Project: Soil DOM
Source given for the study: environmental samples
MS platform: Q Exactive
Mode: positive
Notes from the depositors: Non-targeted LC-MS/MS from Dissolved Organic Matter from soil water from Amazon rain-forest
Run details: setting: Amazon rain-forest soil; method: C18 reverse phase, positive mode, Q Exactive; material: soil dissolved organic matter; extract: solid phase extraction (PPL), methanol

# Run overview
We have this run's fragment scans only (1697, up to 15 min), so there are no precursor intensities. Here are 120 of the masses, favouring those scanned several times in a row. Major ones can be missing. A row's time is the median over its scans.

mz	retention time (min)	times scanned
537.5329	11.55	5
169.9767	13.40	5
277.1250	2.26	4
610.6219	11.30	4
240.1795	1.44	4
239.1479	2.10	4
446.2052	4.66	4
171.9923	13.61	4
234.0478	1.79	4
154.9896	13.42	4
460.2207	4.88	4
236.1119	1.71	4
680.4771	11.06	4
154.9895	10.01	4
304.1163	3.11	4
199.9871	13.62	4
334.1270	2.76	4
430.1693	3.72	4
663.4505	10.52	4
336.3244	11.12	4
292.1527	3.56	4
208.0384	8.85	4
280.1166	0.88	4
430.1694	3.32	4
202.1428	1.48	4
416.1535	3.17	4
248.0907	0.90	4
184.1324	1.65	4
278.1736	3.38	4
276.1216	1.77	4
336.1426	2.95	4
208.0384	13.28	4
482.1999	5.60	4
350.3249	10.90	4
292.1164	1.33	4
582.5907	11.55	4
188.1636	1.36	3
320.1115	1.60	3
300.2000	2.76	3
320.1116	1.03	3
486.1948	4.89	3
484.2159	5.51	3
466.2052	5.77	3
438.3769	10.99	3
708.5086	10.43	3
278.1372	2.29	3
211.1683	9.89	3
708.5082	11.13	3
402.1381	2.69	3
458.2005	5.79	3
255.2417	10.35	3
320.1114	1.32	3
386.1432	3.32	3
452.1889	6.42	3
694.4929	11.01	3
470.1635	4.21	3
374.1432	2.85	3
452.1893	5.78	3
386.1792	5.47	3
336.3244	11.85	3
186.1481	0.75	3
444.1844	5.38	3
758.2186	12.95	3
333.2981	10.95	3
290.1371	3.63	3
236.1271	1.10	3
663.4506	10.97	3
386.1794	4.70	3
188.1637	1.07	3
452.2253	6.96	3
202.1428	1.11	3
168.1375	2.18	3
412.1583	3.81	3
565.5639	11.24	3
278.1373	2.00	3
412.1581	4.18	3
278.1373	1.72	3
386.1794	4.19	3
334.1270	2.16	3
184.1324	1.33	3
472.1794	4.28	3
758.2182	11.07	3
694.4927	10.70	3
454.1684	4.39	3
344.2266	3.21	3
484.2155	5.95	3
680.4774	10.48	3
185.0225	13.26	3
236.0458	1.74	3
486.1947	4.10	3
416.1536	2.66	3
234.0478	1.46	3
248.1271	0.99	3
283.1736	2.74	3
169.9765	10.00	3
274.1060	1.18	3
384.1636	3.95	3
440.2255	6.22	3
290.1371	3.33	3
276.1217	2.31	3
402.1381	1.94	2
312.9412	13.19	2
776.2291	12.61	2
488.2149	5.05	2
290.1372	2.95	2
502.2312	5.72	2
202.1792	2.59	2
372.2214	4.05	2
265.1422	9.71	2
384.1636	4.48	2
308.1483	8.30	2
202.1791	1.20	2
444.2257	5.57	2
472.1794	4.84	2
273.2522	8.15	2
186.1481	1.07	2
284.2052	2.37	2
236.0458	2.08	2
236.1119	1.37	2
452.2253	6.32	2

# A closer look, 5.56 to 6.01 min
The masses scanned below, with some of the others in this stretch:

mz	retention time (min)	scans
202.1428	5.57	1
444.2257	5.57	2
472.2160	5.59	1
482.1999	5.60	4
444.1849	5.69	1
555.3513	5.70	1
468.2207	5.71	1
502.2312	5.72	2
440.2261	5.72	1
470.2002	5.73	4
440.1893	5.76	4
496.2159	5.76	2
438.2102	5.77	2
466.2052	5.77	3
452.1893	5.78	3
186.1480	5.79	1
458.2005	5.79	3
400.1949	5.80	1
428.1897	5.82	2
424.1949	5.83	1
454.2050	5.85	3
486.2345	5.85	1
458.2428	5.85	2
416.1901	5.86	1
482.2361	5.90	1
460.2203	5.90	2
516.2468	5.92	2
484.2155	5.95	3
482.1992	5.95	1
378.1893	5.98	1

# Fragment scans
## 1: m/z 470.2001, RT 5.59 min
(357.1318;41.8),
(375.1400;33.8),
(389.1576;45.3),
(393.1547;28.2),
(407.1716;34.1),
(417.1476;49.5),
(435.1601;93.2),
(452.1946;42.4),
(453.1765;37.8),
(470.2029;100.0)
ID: Formula: undetermined. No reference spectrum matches.

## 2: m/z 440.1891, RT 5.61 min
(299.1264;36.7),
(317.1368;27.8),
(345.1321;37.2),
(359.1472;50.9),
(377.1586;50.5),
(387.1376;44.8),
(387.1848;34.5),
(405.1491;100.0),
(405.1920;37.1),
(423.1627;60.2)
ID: C21H30NO9+; most likely C21H26O9 as [M+NH4]+. No structure assigned.
Annotated peaks:
- m/z 299.1264 C18H19O4+
- m/z 317.1368 C18H21O5+
- m/z 345.1321 C19H21O6+
- m/z 359.1472 C20H23O6+
- m/z 377.1586 C20H25O7+
- m/z 423.1627 C21H27O9+

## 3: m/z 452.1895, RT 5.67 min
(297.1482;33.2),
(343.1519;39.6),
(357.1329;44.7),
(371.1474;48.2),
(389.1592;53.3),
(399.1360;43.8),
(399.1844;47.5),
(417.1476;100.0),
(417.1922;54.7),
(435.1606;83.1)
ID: C22H30NO9+; most likely C22H26O9 as [M+NH4]+. No structure assigned. Likely class: Prenol lipids.
Annotated peaks:
- m/z 297.1482 C19H21O3+
- m/z 343.1519 C20H23O5+
- m/z 357.1329 C20H21O6+
- m/z 371.1474 C21H23O6+

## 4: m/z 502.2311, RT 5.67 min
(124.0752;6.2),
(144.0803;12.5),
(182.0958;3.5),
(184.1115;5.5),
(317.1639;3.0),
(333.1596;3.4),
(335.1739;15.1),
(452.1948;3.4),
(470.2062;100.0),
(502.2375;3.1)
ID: Neutral losses: CH4O to 470.2062. Small ions: 144.0803 C10H10N+, 124.0752 C7H10NO+. Formula: undetermined. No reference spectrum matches.

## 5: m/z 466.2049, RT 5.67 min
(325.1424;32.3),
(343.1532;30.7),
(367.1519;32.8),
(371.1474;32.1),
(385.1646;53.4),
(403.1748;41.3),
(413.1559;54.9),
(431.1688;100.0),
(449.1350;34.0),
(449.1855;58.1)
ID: C23H32NO9+; most likely C23H28O9 as [M+NH4]+. No structure assigned.
Annotated peaks:
- m/z 325.1424 C20H21O4+
- m/z 343.1532 C20H23O5+
- m/z 367.1519 C22H23O5+
- m/z 371.1474 C21H23O6+
- m/z 431.1688 C23H27O8+

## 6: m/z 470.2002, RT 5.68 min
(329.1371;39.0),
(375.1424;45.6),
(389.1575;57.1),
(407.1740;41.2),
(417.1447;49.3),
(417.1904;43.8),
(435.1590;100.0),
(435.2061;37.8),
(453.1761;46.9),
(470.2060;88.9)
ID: Formula: undetermined. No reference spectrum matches.

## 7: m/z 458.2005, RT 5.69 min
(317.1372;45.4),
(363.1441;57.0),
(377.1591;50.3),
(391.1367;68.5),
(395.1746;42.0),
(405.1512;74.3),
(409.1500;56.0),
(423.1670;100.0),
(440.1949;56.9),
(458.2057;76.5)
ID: Formula: undetermined. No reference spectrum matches.

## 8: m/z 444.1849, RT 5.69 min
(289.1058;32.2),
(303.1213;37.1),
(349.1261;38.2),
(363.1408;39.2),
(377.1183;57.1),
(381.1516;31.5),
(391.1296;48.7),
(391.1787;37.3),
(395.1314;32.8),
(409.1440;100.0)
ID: C20H30NO10+; most likely C20H26O10 as [M+NH4]+. No structure assigned.
Annotated peaks:
- m/z 303.1213 C17H19O5+
- m/z 349.1261 C18H21O7+
- m/z 395.1314 C19H23O9+

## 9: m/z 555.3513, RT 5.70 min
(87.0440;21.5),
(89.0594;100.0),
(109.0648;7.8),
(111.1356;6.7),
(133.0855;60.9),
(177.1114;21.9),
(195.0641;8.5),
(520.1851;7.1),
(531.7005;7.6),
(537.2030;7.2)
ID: Small ions: 133.0855 C6H13O3+, 109.0648 C7H9O+, 89.0594 C4H9O2+, 87.0440 C4H7O2+. Candidate ion formulas, none certain: C30H51O9+, score 0.30. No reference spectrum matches.

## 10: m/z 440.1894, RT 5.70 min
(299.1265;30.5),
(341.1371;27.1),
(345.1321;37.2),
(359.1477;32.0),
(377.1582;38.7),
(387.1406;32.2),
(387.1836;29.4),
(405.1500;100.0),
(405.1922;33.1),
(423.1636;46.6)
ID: C21H30NO9+; most likely C21H26O9 as [M+NH4]+. No structure assigned.
Annotated peaks:
- m/z 299.1265 C18H19O4+
- m/z 341.1371 C20H21O5+
- m/z 345.1321 C19H21O6+
- m/z 359.1477 C20H23O6+
- m/z 377.1582 C20H25O7+
- m/z 423.1636 C21H27O9+

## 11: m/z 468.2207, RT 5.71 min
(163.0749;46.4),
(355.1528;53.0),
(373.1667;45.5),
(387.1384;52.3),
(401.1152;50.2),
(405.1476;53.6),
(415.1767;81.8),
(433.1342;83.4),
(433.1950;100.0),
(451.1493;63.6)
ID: C23H34NO9+; most likely C23H30O9 as [M+NH4]+. No structure assigned.

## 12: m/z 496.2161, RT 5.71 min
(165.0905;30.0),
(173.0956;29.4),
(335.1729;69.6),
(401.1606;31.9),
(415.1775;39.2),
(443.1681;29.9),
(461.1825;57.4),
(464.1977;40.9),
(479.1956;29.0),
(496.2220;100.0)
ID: Small ions: 165.0905 C10H13O2+. Formula: undetermined. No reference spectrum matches.

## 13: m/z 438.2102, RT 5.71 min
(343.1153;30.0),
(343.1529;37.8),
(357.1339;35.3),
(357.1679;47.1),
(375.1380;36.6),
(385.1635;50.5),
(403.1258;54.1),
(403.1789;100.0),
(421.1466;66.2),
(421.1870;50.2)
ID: C22H32NO8+; most likely C22H28O8 as [M+NH4]+. No structure assigned.
Annotated peaks:
- m/z 343.1153 C19H19O6+
- m/z 343.1529 C20H23O5+
- m/z 357.1679 C21H25O5+
- m/z 385.1635 C22H25O6+

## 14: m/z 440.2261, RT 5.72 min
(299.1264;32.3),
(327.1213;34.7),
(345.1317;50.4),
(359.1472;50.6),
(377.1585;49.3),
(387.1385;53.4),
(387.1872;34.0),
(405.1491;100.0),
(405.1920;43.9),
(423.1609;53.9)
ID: Composition C22H34NO8+; not identified further.
Annotated peaks:
- m/z 327.1213 C19H19O5+
- m/z 345.1317 C19H21O6+
- m/z 359.1472 C20H23O6+
- m/z 377.1585 C20H25O7+
- m/z 387.1872 C18H29NO8+•

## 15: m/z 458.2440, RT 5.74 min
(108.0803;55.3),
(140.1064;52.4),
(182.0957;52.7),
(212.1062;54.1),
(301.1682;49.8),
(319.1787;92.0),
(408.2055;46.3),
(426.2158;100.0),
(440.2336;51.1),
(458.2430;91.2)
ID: Neutral losses: H2O to 440.2336. Small ions: 140.1064 C8H14NO+, 108.0803 C7H10N+. Formula: undetermined. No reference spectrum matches.

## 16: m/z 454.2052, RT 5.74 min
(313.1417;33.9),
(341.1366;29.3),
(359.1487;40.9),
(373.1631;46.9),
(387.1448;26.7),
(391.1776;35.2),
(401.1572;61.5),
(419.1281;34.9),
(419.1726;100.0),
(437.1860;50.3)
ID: C22H32NO9+; most likely C22H28O9 as [M+NH4]+. No structure assigned.

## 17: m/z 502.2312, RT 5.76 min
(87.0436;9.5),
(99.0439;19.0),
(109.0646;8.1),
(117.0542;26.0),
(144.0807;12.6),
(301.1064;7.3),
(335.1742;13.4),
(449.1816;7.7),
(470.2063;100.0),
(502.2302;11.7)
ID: Best ion formula, uncertain: C29H32N3O5+.
Annotated peaks:
- m/z 87.0436 C4H7O2+
- m/z 99.0439 C5H7O2+
- m/z 109.0646 C7H9O+
- m/z 117.0542 C5H9O3+
- m/z 144.0807 C10H10N+
- m/z 301.1064 C17H17O5+
- m/z 335.1742 C21H23N2O2+
- m/z 470.2063 C28H28N3O4+
- m/z 502.2302 C29H32N3O5+ precursor

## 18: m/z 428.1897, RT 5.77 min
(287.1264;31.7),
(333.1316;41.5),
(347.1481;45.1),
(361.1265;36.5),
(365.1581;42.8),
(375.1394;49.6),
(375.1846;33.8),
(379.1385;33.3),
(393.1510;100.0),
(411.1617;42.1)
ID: C20H30NO9+; most likely C20H26O9 as [M+NH4]+. No structure assigned.
Annotated peaks:
- m/z 287.1264 C17H19O4+
- m/z 333.1316 C18H21O6+
- m/z 347.1481 C19H23O6+
- m/z 361.1265 C19H21O7+
- m/z 365.1581 C19H25O7+

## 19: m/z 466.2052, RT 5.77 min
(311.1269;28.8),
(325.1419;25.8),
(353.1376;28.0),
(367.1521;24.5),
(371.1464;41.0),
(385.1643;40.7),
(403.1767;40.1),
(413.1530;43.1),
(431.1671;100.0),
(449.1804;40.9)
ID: C23H32NO9+; most likely C23H28O9 as [M+NH4]+. No structure assigned.
Annotated peaks:
- m/z 325.1419 C20H21O4+
- m/z 353.1376 C21H21O5+
- m/z 367.1521 C22H23O5+
- m/z 371.1464 C21H23O6+
- m/z 431.1671 C23H27O8+

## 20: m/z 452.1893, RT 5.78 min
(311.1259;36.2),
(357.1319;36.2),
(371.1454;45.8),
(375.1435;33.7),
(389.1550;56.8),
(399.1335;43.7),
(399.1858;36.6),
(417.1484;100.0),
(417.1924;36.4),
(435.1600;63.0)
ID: C22H30NO9+; most likely C22H26O9 as [M+NH4]+. No structure assigned.
Annotated peaks:
- m/z 311.1259 C19H19O4+
- m/z 357.1319 C20H21O6+
- m/z 375.1435 C20H23O7+

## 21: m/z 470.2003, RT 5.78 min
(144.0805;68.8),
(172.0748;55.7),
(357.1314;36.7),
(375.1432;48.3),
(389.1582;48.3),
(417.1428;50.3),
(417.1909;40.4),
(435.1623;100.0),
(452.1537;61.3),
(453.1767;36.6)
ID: Best ion formula, uncertain: C22H32NO10+.
Annotated peaks:
- m/z 172.0748 C11H10NO+
- m/z 357.1314 C20H21O6+
- m/z 375.1432 C20H23O7+
- m/z 389.1582 C21H25O7+
- m/z 435.1623 C22H27O9+

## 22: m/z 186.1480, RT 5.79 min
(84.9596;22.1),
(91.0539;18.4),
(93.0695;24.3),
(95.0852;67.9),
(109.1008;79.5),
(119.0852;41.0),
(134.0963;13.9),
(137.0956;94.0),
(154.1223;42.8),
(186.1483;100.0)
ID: Composition C10H20NO2+; not identified further.
Annotated peaks:
- m/z 91.0539 C7H7+
- m/z 93.0695 C7H9+
- m/z 95.0852 C7H11+
- m/z 109.1008 C8H13+
- m/z 119.0852 C9H11+
- m/z 134.0963 C9H12N+
- m/z 137.0956 C9H13O+
- m/z 154.1223 C9H16NO+
- m/z 186.1483 C10H20NO2+ precursor

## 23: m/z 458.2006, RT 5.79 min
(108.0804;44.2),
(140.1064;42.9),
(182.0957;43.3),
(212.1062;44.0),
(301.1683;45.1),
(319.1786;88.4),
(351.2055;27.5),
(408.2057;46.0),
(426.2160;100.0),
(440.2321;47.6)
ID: Best ion formula, uncertain: C21H32NO10+. This scan alone may not settle the call.

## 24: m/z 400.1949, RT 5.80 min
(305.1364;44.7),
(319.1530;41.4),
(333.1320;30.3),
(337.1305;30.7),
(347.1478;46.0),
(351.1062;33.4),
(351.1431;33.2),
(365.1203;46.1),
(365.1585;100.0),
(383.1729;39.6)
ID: C19H30NO8+; most likely C19H26O8 as [M+NH4]+. No structure assigned.
Annotated peaks:
- m/z 305.1364 C17H21O5+
- m/z 319.1530 C18H23O5+
- m/z 333.1320 C18H21O6+
- m/z 347.1478 C19H23O6+
- m/z 351.1431 C18H23O7+
- m/z 365.1585 C19H25O7+

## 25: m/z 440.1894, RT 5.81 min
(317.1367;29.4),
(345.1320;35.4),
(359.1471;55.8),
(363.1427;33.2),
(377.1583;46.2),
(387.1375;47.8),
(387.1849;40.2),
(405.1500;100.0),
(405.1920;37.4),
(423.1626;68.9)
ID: C21H30NO9+; most likely C21H26O9 as [M+NH4]+. No structure assigned.
Annotated peaks:
- m/z 317.1367 C18H21O5+
- m/z 345.1320 C19H21O6+
- m/z 359.1471 C20H23O6+
- m/z 363.1427 C19H23O7+
- m/z 377.1583 C20H25O7+
- m/z 423.1626 C21H27O9+

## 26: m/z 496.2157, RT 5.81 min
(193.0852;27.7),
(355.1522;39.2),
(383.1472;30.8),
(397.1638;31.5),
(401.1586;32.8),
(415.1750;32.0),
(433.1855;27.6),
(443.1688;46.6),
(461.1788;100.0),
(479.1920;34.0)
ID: C24H34NO10+; most likely C24H30O10 as [M+NH4]+. No structure assigned.
Annotated peaks:
- m/z 193.0852 C11H13O3+
- m/z 355.1522 C21H23O5+
- m/z 383.1472 C22H23O6+
- m/z 397.1638 C23H25O6+
- m/z 401.1586 C22H25O7+
- m/z 443.1688 C24H27O8+
- m/z 461.1788 C24H29O9+

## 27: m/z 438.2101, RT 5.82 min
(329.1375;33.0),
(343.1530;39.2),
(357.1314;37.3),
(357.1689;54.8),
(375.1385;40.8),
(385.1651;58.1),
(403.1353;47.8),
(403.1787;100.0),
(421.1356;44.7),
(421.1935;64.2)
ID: Best ion formula, uncertain: C22H32NO8+. This scan alone may not settle the call.

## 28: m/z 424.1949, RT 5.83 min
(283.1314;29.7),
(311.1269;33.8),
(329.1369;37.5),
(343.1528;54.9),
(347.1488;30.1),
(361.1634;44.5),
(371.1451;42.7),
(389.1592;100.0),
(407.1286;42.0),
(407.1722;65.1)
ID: C21H30NO8+; most likely C21H26O8 as [M+NH4]+. No structure assigned.
Annotated peaks:
- m/z 283.1314 C18H19O3+
- m/z 311.1269 C19H19O4+
- m/z 329.1369 C19H21O5+
- m/z 343.1528 C20H23O5+
- m/z 361.1634 C20H25O6+

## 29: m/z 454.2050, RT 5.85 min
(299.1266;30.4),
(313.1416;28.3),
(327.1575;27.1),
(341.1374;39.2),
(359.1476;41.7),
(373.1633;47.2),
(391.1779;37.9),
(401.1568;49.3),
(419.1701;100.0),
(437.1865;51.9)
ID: C22H32NO9+; most likely C22H28O9 as [M+NH4]+. No structure assigned. Likely class: Prenol lipids.
Annotated peaks:
- m/z 313.1416 C19H21O4+
- m/z 327.1575 C20H23O4+
- m/z 341.1374 C20H21O5+
- m/z 359.1476 C20H23O6+
- m/z 373.1633 C21H25O6+
- m/z 401.1568 C22H25O7+

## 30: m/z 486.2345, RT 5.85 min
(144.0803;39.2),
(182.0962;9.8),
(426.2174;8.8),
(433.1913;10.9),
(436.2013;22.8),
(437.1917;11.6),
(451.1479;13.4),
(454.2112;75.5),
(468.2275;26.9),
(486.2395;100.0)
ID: Small ions: 144.0803 C10H10N+. Formula: undetermined. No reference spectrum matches.

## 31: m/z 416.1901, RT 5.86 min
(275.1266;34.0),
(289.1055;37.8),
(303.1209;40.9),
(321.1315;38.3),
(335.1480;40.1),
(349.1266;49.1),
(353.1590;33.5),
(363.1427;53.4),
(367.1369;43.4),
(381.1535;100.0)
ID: C19H30NO9+; most likely C19H26O9 as [M+NH4]+. No structure assigned.
Annotated peaks:
- m/z 275.1266 C16H19O4+
- m/z 289.1055 C16H17O5+
- m/z 303.1209 C17H19O5+
- m/z 321.1315 C17H21O6+
- m/z 335.1480 C18H23O6+
- m/z 349.1266 C18H21O7+
- m/z 353.1590 C18H25O7+
- m/z 363.1427 C19H23O7+
- m/z 367.1369 C18H23O8+
- m/z 381.1535 C19H25O8+

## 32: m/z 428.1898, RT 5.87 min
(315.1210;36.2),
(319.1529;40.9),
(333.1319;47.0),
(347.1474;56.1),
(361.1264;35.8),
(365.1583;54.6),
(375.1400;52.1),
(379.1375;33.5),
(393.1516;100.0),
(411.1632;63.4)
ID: C20H30NO9+; most likely C20H26O9 as [M+NH4]+. No structure assigned.
Annotated peaks:
- m/z 315.1210 C18H19O5+
- m/z 319.1529 C18H23O5+
- m/z 333.1319 C18H21O6+
- m/z 347.1474 C19H23O6+
- m/z 361.1264 C19H21O7+
- m/z 365.1583 C19H25O7+
- m/z 379.1375 C19H23O8+
- m/z 393.1516 C20H25O8+
- m/z 411.1632 C20H27O9+

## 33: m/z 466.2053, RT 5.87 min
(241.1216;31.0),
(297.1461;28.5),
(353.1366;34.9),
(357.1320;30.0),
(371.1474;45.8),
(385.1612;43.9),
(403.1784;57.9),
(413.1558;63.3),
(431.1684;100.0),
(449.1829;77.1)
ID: C23H32NO9+; most likely C23H28O9 as [M+NH4]+. No structure assigned.
Annotated peaks:
- m/z 241.1216 C16H17O2+
- m/z 353.1366 C21H21O5+
- m/z 357.1320 C20H21O6+
- m/z 371.1474 C21H23O6+
- m/z 431.1684 C23H27O8+

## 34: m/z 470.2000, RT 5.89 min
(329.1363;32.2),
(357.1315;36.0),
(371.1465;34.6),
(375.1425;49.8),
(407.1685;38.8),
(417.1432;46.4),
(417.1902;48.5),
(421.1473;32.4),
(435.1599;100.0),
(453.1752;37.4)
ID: Best ion formula, uncertain: C22H32NO10+.
Annotated peaks:
- m/z 329.1363 C19H21O5+
- m/z 357.1315 C20H21O6+
- m/z 371.1465 C21H23O6+
- m/z 375.1425 C20H23O7+
- m/z 407.1685 C21H27O8+
- m/z 421.1473 C21H25O9+

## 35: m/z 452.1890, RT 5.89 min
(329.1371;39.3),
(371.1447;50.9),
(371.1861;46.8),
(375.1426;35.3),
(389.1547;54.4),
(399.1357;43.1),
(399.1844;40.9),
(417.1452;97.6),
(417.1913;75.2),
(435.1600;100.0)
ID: C22H30NO9+; most likely C22H26O9 as [M+NH4]+. No structure assigned.
Annotated peaks:
- m/z 329.1371 C19H21O5+
- m/z 375.1426 C20H23O7+

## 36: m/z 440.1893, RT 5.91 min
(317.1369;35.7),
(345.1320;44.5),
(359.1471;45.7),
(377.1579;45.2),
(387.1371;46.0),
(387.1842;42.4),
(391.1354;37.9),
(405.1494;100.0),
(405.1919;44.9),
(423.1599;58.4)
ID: C21H30NO9+; most likely C21H26O9 as [M+NH4]+. No structure assigned.
Annotated peaks:
- m/z 317.1369 C18H21O5+
- m/z 345.1320 C19H21O6+
- m/z 359.1471 C20H23O6+
- m/z 377.1579 C20H25O7+

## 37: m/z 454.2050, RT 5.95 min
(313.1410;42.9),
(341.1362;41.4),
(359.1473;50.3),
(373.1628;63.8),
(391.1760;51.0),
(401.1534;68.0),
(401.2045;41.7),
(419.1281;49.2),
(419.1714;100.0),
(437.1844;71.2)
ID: C22H32NO9+; most likely C22H28O9 as [M+NH4]+. No structure assigned. Likely class: Prenol lipids.
Annotated peaks:
- m/z 341.1362 C20H21O5+
- m/z 359.1473 C20H23O6+
- m/z 373.1628 C21H25O6+

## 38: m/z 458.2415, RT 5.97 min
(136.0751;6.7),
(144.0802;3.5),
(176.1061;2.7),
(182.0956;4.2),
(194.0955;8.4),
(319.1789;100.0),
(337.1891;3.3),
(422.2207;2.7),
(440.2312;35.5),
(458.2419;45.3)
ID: Composition C28H32N3O3+; not identified further.
Annotated peaks:
- m/z 136.0751 C8H10NO+
- m/z 182.0956 C13H12N+
- m/z 194.0955 C14H12N+
- m/z 319.1789 C21H23N2O+
- m/z 440.2312 C28H30N3O2+
- m/z 458.2419 C28H32N3O3+ precursor

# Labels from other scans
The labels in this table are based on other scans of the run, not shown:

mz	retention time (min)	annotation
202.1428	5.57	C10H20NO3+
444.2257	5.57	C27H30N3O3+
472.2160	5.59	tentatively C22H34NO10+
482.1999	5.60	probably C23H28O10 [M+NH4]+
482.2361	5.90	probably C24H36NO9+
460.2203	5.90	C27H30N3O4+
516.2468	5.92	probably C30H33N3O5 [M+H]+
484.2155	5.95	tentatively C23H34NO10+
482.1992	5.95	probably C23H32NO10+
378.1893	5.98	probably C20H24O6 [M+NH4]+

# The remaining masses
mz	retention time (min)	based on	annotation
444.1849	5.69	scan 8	probably C20H26O10 [M+NH4]+
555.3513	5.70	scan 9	unknown
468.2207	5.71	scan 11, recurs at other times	probably C23H30O9 [M+NH4]+ (perhaps background, or a peak's tail)
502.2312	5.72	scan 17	tentatively C29H32N3O5+
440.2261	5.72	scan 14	C22H34NO8+
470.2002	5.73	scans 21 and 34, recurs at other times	tentatively C22H32NO10+ (perhaps background, or a peak's tail)
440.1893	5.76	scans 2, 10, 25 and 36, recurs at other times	probably C21H26O9 [M+NH4]+ (perhaps background, or a peak's tail)
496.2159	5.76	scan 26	probably C24H30O10 [M+NH4]+
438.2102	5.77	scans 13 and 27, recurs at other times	probably C22H28O8 [M+NH4]+ (perhaps background, or a peak's tail)
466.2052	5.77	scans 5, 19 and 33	probably C23H28O9 [M+NH4]+
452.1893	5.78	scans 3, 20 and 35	probably C22H26O9 [M+NH4]+
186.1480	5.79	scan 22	C10H20NO2+
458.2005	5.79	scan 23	tentatively C21H32NO10+
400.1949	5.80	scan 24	probably C19H26O8 [M+NH4]+
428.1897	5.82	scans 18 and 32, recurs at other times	probably C20H26O9 [M+NH4]+ (perhaps background, or a peak's tail)
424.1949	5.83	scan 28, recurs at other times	probably C21H26O8 [M+NH4]+ (perhaps background, or a peak's tail)
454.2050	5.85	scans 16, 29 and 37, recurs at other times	probably C22H28O9 [M+NH4]+ (perhaps background, or a peak's tail)
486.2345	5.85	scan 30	unknown
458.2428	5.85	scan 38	C28H32N3O3+
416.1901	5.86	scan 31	probably C19H26O9 [M+NH4]+